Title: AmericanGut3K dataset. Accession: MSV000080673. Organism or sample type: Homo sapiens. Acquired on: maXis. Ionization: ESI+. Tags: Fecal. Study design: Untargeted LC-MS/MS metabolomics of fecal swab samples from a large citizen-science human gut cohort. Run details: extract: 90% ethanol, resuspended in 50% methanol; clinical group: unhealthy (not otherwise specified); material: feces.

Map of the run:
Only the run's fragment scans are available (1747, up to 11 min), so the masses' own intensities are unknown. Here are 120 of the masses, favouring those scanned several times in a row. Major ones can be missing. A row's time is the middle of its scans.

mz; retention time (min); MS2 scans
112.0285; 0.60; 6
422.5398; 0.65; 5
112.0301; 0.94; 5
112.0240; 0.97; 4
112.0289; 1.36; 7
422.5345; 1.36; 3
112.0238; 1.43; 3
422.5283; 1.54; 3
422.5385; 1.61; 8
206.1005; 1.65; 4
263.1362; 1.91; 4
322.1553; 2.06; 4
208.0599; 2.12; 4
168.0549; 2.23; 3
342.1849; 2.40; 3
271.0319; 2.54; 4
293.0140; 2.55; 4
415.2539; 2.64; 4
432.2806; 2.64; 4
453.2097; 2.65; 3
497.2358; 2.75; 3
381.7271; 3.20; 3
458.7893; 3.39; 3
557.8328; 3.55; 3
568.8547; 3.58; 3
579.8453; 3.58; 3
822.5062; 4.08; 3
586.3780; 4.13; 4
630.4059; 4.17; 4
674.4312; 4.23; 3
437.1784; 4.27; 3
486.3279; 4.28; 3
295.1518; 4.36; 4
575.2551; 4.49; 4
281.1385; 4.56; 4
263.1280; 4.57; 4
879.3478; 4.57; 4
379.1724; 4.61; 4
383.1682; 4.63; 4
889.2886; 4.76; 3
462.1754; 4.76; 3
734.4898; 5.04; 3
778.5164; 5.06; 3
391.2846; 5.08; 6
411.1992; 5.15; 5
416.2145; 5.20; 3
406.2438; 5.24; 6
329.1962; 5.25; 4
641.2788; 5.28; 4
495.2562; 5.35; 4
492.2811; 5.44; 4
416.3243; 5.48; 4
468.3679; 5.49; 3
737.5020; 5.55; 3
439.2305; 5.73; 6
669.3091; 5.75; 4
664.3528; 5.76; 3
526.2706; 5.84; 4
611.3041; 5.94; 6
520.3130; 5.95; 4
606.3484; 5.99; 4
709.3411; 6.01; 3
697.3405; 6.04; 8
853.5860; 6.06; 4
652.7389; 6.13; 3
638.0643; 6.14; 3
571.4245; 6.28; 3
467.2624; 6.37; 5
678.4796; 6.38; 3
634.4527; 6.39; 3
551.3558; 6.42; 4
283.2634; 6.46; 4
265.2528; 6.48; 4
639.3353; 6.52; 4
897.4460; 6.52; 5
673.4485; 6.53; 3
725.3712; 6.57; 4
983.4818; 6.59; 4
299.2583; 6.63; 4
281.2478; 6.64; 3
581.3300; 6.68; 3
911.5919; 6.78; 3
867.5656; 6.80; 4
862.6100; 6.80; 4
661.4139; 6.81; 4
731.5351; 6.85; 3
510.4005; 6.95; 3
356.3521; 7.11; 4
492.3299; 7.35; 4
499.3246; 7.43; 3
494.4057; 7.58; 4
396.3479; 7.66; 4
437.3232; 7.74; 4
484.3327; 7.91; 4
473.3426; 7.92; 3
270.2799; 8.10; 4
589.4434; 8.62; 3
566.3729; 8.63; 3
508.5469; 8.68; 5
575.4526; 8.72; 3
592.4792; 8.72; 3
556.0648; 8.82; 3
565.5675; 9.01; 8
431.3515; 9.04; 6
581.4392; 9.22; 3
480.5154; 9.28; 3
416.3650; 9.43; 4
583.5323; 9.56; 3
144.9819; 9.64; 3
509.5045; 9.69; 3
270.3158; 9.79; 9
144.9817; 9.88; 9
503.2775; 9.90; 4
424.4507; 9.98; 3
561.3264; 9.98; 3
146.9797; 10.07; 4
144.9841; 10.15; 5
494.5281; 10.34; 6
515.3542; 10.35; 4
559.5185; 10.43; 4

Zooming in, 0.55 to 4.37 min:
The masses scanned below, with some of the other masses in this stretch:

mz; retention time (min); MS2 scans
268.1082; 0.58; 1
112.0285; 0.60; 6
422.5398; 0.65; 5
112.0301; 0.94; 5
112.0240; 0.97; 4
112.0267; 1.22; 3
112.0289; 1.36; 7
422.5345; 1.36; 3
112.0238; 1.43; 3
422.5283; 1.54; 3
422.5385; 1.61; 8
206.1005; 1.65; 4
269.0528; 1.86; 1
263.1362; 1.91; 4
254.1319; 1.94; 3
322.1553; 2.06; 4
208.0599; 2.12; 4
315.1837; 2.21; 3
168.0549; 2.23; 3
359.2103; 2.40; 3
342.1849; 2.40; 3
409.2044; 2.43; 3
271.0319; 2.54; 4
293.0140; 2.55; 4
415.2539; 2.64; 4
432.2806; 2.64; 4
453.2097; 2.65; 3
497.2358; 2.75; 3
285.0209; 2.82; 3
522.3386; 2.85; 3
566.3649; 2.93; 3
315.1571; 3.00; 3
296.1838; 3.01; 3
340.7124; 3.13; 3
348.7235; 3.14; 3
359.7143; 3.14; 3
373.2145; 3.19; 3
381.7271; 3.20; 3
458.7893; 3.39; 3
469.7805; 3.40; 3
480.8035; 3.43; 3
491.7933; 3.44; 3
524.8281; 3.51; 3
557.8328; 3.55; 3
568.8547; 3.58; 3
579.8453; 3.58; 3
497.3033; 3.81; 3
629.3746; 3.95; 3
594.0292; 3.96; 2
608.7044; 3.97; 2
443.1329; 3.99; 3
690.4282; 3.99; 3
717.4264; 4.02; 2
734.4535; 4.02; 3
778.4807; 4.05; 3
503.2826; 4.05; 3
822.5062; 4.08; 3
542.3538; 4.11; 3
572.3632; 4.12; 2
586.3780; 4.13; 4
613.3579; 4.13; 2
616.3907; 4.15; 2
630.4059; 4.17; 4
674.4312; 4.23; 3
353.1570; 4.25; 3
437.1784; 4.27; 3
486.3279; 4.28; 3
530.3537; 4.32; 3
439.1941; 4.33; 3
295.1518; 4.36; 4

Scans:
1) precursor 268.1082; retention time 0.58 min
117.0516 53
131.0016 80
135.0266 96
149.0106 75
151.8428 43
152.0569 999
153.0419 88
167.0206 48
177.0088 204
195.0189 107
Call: Best ion formula, uncertain: C15H14N3O2+. Estimated probability 0.64.
Assigned peaks:
  152.0569: C7H8N2O2+•

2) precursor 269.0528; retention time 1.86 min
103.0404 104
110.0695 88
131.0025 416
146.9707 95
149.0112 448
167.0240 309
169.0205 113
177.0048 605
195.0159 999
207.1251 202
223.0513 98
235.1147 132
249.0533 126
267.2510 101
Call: Best ion formula, uncertain: C12H10N2NaO4+. Another ion of the same compound would help confirm this. Estimated probability 0.58.
Assigned peaks:
  103.0404: C7H5N+•
  169.0205: C4H6N2NaO4+ loss of C8H4

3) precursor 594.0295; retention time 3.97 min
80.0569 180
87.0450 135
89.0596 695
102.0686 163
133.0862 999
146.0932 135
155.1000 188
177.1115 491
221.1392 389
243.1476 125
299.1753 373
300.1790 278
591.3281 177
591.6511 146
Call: Fragments with one fitting formula: 89.0596 C4H9O2+. Possible markers: 89.0596 (polyethylene glycol unit).

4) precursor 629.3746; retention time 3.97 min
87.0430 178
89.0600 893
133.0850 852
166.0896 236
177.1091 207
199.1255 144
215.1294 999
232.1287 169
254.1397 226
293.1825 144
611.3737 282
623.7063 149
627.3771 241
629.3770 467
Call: Best ion formula, uncertain: C29H57O14+. This scan alone may not settle the call.

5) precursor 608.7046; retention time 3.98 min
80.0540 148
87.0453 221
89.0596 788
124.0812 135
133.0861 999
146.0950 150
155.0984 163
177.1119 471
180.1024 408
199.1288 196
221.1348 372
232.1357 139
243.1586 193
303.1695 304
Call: Fragments with one fitting formula: 89.0596 C4H9O2+. Possible markers: 89.0596 (polyethylene glycol unit).

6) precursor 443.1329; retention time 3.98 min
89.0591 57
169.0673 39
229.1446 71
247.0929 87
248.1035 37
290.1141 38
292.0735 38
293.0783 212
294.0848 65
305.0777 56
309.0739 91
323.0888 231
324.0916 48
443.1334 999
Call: Best ion formula, uncertain: C23H23O9+. This scan alone may not settle the call.

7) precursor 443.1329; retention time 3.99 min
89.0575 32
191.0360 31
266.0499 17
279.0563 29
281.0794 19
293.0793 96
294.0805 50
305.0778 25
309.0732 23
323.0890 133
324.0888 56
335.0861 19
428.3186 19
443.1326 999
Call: Best ion formula, uncertain: C23H23O9+.

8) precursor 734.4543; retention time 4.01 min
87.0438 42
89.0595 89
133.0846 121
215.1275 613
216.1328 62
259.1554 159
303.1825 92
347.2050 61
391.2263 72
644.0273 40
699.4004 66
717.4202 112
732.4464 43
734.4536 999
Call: Composition C33H68NO16+; not identified further. Estimated probability 0.95.
Assigned peaks:
  87.0438: C4H7O2+
  89.0595: C4H9O2+
  215.1275: C11H19O4+
  259.1554: C16H21NO2+•
  303.1825: C18H25NO3+•
  347.2050: C17H31O7+
  391.2263: C26H31O3+
  734.4536: C33H68NO16+ (precursor)

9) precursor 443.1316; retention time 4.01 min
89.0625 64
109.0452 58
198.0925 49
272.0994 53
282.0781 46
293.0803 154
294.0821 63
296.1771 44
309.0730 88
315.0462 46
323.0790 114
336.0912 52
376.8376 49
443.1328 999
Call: Best ion formula, uncertain: C23H23O9+. This scan alone may not settle the call.

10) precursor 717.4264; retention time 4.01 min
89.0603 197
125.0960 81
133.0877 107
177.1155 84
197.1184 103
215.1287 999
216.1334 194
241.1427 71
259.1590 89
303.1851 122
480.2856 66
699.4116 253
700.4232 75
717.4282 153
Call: Ion C33H65O16+, likely [M+H]+ of C33H64O16; structure open. This scan alone may not settle the call. Estimated probability 0.88.
Structure candidates for C33H64O16 [M+H]+, most likely first:
  0.07 O=C(O)CCCCCCCC(=O)OCCOCCOCCOCCOCCOCCOCCOCCOCCOCCOCCOCCO (in silico)
  0.03 O=C(CCCCCCCC(=O)OCCOCCOCCOCCOCCOCCO)OCCOCCOCCOCCOCCOCCO (in silico)
  0.90 none of these
Assigned peaks:
  89.0603: C4H9O2+
  125.0960: C8H13O+
  215.1287: C11H19O4+
  241.1427: C13H21O4+
  699.4116: C33H63O15+ loss of H2O
  717.4282: C33H65O16+ (precursor)

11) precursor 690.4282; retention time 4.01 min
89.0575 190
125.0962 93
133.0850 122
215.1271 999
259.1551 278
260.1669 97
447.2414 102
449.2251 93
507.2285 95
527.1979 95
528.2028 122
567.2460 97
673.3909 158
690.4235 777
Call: Ion C31H64NO15+, likely [M+NH4]+ of C31H60O15; structure open. This scan alone may not settle the call. Estimated probability 0.88.
Structure candidates for C31H60O15 [M+NH4]+, most likely first:
  0.16 O=C(O)CCCCCCCC(=O)OCCOCCOCCOCCOCCOCCOCCOCCOCCOCCOCCO (in silico)
  0.84 none of these
Assigned peaks:
  125.0962: C8H13O+
  215.1271: C11H19O4+
  259.1551: C13H23O5+
  447.2414: C18H39O12+
  507.2285: C19H39O15+ loss of C12H25N
  690.4235: C31H64NO15+ (precursor)

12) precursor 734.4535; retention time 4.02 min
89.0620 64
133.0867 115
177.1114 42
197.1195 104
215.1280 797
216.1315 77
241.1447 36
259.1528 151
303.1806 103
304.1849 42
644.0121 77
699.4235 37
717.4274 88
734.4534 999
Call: Comes out with scan 10, and the two masses fit one molecule, C33H64O16, as [M+H]+ there and [M+NH4]+ here. So this ion is probably C33H68NO16+.
Structure candidates for C33H64O16 [M+NH4]+, most likely first:
  0.19 O=C(O)CCCCCCCC(=O)OCCOCCOCCOCCOCCOCCOCCOCCOCCOCCOCCOCCO (in silico)
  0.81 none of these
Assigned peaks:
  197.1195: C14H15N+•
  215.1280: C11H19O4+
  259.1528: C13H23O5+
  303.1806: C15H27O6+
  717.4274: C33H65O16+ loss of NH3
  734.4534: C33H68NO16+ (precursor)

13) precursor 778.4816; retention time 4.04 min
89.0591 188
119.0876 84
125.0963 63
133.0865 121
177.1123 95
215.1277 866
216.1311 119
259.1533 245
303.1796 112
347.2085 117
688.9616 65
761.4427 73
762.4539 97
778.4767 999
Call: Ion C35H72NO17+, likely [M+NH4]+ of C35H68O17; structure open. This scan alone may not settle the call. Estimated probability 0.87.
Structure candidates for C35H68O17 [M+NH4]+, most likely first:
  0.17 O=C(O)CCCCCCCC(=O)OCCOCCOCCOCCOCCOCCOCCOCCOCCOCCOCCOCCOCCO (in silico)
  0.83 none of these
Assigned peaks:
  89.0591: C4H9O2+
  125.0963: C8H13O+
  215.1277: C11H19O4+
  259.1533: C13H23O5+
  303.1796: C15H27O6+
  347.2085: C20H29NO4+•
  778.4767: C35H72NO17+ (precursor)

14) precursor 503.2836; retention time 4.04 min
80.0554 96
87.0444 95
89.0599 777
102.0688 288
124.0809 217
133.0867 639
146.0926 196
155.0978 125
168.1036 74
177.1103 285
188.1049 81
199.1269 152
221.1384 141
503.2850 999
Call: Best ion formula, uncertain: C23H44NaO10+. Another ion of the same compound would help confirm this.

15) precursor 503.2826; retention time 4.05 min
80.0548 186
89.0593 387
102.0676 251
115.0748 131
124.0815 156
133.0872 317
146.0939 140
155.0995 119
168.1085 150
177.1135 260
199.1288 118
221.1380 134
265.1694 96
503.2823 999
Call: Best ion formula, uncertain: C23H44NaO10+. Another ion of the same compound would help confirm this.

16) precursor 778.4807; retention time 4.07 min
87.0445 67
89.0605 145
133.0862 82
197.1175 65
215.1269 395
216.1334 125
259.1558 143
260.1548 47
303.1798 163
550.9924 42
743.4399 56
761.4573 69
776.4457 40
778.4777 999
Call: Best ion formula, uncertain: C35H72NO17+. Estimated probability 0.58.
Assigned peaks:
  87.0445: C4H7O2+
  89.0605: C4H9O2+
  197.1175: C11H17O3+
  215.1269: C11H19O4+
  259.1558: C16H21NO2+•
  260.1548: C20H20+•
  303.1798: C15H27O6+
  743.4399: C35H67O16+ loss of H2O + NH3
  778.4777: C35H72NO17+ (precursor)

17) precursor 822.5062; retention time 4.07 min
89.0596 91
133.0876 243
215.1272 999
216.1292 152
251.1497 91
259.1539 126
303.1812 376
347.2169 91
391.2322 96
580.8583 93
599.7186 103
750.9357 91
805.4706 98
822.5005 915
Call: Composition C37H76NO18+; not identified further. This scan alone may not settle the call. Estimated probability 0.90.
Assigned peaks:
  89.0596: C4H9O2+
  215.1272: C11H19O4+
  251.1497: C11H23O6+
  259.1539: C13H23O5+
  303.1812: C15H27O6+
  391.2322: C19H35O8+

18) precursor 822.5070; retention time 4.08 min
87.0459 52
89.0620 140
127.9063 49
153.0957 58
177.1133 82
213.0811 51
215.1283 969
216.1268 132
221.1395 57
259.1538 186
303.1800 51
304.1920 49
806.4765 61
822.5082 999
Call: Ion C37H76NO18+, likely [M+NH4]+ of C37H72O18; structure open. This scan alone may not settle the call. Estimated probability 0.84.
Structure candidates for C37H72O18 [M+NH4]+, most likely first:
  0.16 O=C(O)CCCCCCCC(=O)OCCOCCOCCOCCOCCOCCOCCOCCOCCOCCOCCOCCOCCOCCO (in silico)
  0.84 none of these
Assigned peaks:
  215.1283: C11H19O4+
  259.1538: C13H23O5+
  303.1800: C15H27O6+
  304.1920: C18H26NO3+
  806.4765: C36H72NO18+ loss of CH4
  822.5082: C37H76NO18+ (precursor)

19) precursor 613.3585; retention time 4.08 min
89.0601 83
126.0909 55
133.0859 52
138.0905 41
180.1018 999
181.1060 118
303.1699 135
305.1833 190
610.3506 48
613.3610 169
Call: Best ion formula, uncertain: C33H49N4O7+. Estimated probability 0.70.
Assigned peaks:
  126.0909: C7H12NO+
  138.0905: C8H12NO+
  180.1018: C10H14NO2+
  303.1699: C17H23N2O3+
  613.3610: C33H49N4O7+ (precursor)

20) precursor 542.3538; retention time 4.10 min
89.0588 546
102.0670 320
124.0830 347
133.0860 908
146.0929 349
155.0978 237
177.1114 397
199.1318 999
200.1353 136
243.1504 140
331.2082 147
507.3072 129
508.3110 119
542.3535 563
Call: Best ion formula, uncertain: C25H52NO11+. This scan alone may not settle the call. Estimated probability 0.80.
Assigned peaks:
  89.0588: C4H9O2+
  199.1318: C11H19O3+
  508.3110: C24H46NO10+
  542.3535: C25H52NO11+ (precursor)

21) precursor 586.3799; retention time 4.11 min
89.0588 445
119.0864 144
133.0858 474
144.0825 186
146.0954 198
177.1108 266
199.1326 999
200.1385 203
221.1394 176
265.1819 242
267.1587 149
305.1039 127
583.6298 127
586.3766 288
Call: Best ion formula, uncertain: C27H56NO12+. This scan alone may not settle the call. Estimated probability 0.81.
Assigned peaks:
  89.0588: C4H9O2+
  199.1326: C11H19O3+
  221.1394: C13H19NO2+•
  265.1819: C19H23N+•
  267.1587: C15H23O4+
  586.3766: C27H56NO12+ (precursor)

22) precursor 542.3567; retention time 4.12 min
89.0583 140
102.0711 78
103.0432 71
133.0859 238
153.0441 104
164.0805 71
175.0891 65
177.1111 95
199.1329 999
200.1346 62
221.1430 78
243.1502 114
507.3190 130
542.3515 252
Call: Best ion formula, uncertain: C25H52NO11+. This scan alone may not settle the call. Estimated probability 0.53.
Assigned peaks:
  199.1329: C11H19O3+
  542.3515: C25H52NO11+ (precursor)

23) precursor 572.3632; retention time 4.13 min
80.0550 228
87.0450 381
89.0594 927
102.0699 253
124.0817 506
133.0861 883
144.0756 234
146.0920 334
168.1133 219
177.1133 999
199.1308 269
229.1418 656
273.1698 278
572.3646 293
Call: Best ion formula, uncertain: C26H54NO12+. This scan alone may not settle the call.

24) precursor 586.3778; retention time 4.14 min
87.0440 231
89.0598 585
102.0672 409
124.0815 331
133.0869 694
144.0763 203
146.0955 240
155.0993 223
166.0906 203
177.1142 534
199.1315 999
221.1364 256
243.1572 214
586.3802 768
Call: Best ion formula, uncertain: C27H56NO12+. This scan alone may not settle the call. Estimated probability 0.77.
Assigned peaks:
  87.0440: C4H7O2+
  89.0598: C4H9O2+
  199.1315: C11H19O3+
  221.1364: C10H21O5+
  243.1572: C13H23O4+
  586.3802: C27H56NO12+ (precursor)

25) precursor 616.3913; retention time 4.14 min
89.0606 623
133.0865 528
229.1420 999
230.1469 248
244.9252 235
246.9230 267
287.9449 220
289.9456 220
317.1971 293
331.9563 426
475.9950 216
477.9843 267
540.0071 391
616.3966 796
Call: No confident match or formula.

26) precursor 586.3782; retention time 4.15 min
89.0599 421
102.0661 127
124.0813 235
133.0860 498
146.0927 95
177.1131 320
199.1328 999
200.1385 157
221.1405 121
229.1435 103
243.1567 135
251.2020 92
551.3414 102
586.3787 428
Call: Ion C27H56NO12+, likely [M+NH4]+ of C27H52O12; structure open. This scan alone may not settle the call. Estimated probability 0.72.
Assigned peaks:
  89.0599: C4H9O2+
  199.1328: C11H19O3+
  221.1405: C13H19NO2+•
  229.1435: C12H21O4+
  551.3414: C27H51O11+ loss of H2O + NH3
  586.3787: C27H56NO12+ (precursor)

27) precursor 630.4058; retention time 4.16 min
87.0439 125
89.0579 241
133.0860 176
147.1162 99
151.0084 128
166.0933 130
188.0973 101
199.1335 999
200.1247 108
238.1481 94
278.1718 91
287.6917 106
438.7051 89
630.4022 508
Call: Ion C29H60NO13+, likely [M+NH4]+ of C29H56O13; structure open. This scan alone may not settle the call. Estimated probability 0.78.
Assigned peaks:
  87.0439: C4H7O2+
  147.1162: C11H15+
  199.1335: C11H19O3+
  630.4022: C29H60NO13+ (precursor)

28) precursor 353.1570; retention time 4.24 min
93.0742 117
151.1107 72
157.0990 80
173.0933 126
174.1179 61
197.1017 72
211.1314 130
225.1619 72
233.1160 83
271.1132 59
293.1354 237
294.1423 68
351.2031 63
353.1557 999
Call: Composition C16H26NaO7+; not identified further. Estimated probability 0.90.
Assigned peaks:
  151.1107: C10H15O+
  173.0933: C10H14NaO+ loss of C6H12O6
  197.1017: C7H17O6+ loss of C9H9NaO
  233.1160: C14H17O3+
  271.1132: C11H20NaO6+ loss of C5H6O
  293.1354: C14H22NaO5+ loss of C2H4O2
  353.1557: C16H26NaO7+ (precursor)

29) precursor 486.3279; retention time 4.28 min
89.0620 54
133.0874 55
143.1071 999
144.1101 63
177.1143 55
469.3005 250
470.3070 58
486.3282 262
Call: Ion C22H48NO10+, likely [M+NH4]+ of C22H44O10; structure open. Estimated probability 0.97.
Structure candidates for C22H44O10 [M+NH4]+, most likely first:
  0.45 CCCCCC(=O)OCCOCCOCCOCCOCCOCCOCCOCCO
  0.55 none of these
Assigned peaks:
  143.1071: C8H15O2+
  469.3005: C22H45O10+ loss of NH3
  486.3282: C22H48NO10+ (precursor)

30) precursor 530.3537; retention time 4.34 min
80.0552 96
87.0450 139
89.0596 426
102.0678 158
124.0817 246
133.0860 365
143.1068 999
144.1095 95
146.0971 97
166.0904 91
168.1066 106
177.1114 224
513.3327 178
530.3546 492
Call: Ion C24H52NO11+, likely [M+NH4]+ of C24H48O11; structure open. Estimated probability 0.95.
Structure candidates for C24H48O11 [M+NH4]+, most likely first:
  0.23 CCCCCC(=O)OCCOCCOCCOCCOCCOCCOCCOCCOCCO
  0.77 none of these
Assigned peaks:
  89.0596: C4H9O2+
  143.1068: C8H15O2+
  530.3546: C24H52NO11+ (precursor)

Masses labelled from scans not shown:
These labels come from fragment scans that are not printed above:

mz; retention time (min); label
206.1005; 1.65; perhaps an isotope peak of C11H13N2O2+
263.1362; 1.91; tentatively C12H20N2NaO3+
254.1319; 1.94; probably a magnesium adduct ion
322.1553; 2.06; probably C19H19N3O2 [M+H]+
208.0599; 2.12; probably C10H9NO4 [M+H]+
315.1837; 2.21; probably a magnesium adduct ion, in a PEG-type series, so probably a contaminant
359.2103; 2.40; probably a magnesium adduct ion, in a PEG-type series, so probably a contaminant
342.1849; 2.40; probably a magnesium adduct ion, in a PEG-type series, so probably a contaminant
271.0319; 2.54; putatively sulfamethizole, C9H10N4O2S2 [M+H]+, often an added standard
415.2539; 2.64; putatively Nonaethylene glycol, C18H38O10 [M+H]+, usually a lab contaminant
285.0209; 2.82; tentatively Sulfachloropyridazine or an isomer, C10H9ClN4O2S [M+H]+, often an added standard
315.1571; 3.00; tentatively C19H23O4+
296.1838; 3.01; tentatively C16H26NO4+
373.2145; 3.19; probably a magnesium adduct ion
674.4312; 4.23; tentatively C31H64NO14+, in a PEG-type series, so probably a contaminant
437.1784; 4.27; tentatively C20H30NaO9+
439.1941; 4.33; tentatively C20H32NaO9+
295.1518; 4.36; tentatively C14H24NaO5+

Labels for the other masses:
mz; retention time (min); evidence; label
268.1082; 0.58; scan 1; tentatively C15H14N3O2+
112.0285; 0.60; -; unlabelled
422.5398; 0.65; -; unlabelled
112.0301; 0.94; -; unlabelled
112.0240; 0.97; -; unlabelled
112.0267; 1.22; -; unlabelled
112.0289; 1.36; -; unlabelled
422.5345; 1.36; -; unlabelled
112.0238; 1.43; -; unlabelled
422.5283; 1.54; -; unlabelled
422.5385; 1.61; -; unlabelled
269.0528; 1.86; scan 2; tentatively C12H10N2NaO4+
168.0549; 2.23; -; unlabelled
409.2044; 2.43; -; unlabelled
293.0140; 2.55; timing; probably [M+Na]+ of the molecule that gives 271.0319 (putatively sulfamethizole), often an added standard
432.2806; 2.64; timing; probably [M+NH4]+ of the molecule that gives 415.2539 (putatively Nonaethylene glycol), usually a lab contaminant
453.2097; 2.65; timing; probably [M+K]+ of the molecule that gives 415.2539 (putatively Nonaethylene glycol), usually a lab contaminant
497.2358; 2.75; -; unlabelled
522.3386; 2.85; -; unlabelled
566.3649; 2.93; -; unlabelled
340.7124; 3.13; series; likely a PEG-type polymer or detergent, one of a series 44.026 Da apart in neutral mass
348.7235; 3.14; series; likely a PEG-type polymer or detergent, one of a series 44.026 Da apart in neutral mass
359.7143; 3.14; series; likely a PEG-type polymer or detergent, one of a series 44.026 Da apart in neutral mass
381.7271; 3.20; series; likely a PEG-type polymer or detergent, one of a series 44.026 Da apart in neutral mass
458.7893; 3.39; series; likely a PEG-type polymer or detergent, one of a series 44.026 Da apart in neutral mass
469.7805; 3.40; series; likely a PEG-type polymer or detergent, one of a series 44.026 Da apart in neutral mass
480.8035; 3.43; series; likely a PEG-type polymer or detergent, one of a series 44.026 Da apart in neutral mass
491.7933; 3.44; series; likely a PEG-type polymer or detergent, one of a series 44.026 Da apart in neutral mass
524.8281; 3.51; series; likely a PEG-type polymer or detergent, one of a series 44.026 Da apart in neutral mass
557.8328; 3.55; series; likely a PEG-type polymer or detergent, one of a series 44.026 Da apart in neutral mass
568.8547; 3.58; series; likely a PEG-type polymer or detergent, one of a series 44.026 Da apart in neutral mass
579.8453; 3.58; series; likely a PEG-type polymer or detergent, one of a series 44.026 Da apart in neutral mass
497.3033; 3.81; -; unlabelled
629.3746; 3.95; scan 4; tentatively C29H57O14+, in a PEG-type series, so probably a contaminant
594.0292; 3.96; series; likely a PEG-type polymer or detergent, one of a series 44.026 Da apart in neutral mass
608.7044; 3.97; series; likely a PEG-type polymer or detergent, one of a series 44.026 Da apart in neutral mass
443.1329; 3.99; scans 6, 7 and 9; tentatively C23H23O9+
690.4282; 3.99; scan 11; probably C31H60O15 [M+NH4]+, in a PEG-type series, so probably a contaminant
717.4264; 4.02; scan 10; probably C33H64O16 [M+H]+, in a PEG-type series, so probably a contaminant
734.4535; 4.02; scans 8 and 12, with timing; probably [M+NH4]+ of the molecule that gives 717.4264 (C33H64O16), in a PEG-type series, so probably a contaminant
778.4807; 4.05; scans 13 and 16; probably C35H68O17 [M+NH4]+, in a PEG-type series, so probably a contaminant
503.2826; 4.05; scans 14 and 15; tentatively C23H44NaO10+
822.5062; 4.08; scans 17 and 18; probably C37H72O18 [M+NH4]+, in a PEG-type series, so probably a contaminant
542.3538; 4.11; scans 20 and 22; tentatively C25H52NO11+, in a PEG-type series, so probably a contaminant
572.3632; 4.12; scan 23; tentatively C26H54NO12+
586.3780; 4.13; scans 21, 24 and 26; probably C27H52O12 [M+NH4]+, in a PEG-type series, so probably a contaminant
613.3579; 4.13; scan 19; tentatively C33H49N4O7+
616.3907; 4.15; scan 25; unlabelled
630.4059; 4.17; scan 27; probably C29H56O13 [M+NH4]+, in a PEG-type series, so probably a contaminant
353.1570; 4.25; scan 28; C16H26NaO7+
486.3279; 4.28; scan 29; probably C22H44O10 [M+NH4]+
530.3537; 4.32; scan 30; probably C24H48O11 [M+NH4]+

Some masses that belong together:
- At 2.54 min, 2 masses probably come from one molecule, putatively sulfamethizole (C9H10N4O2S2), often an added standard: 271.0319 [M+H]+ and 293.0140 [M+Na]+.
- At 2.64 min, 3 masses probably come from one molecule, putatively Nonaethylene glycol (C18H38O10), usually a lab contaminant: 415.2539 [M+H]+, 432.2806 [M+NH4]+ and 453.2097 [M+K]+.
- At 4.02 min, 2 masses probably come from one molecule, C33H64O16, in a PEG-type series, so probably a contaminant: 717.4264 [M+H]+ and 734.4535 [M+NH4]+.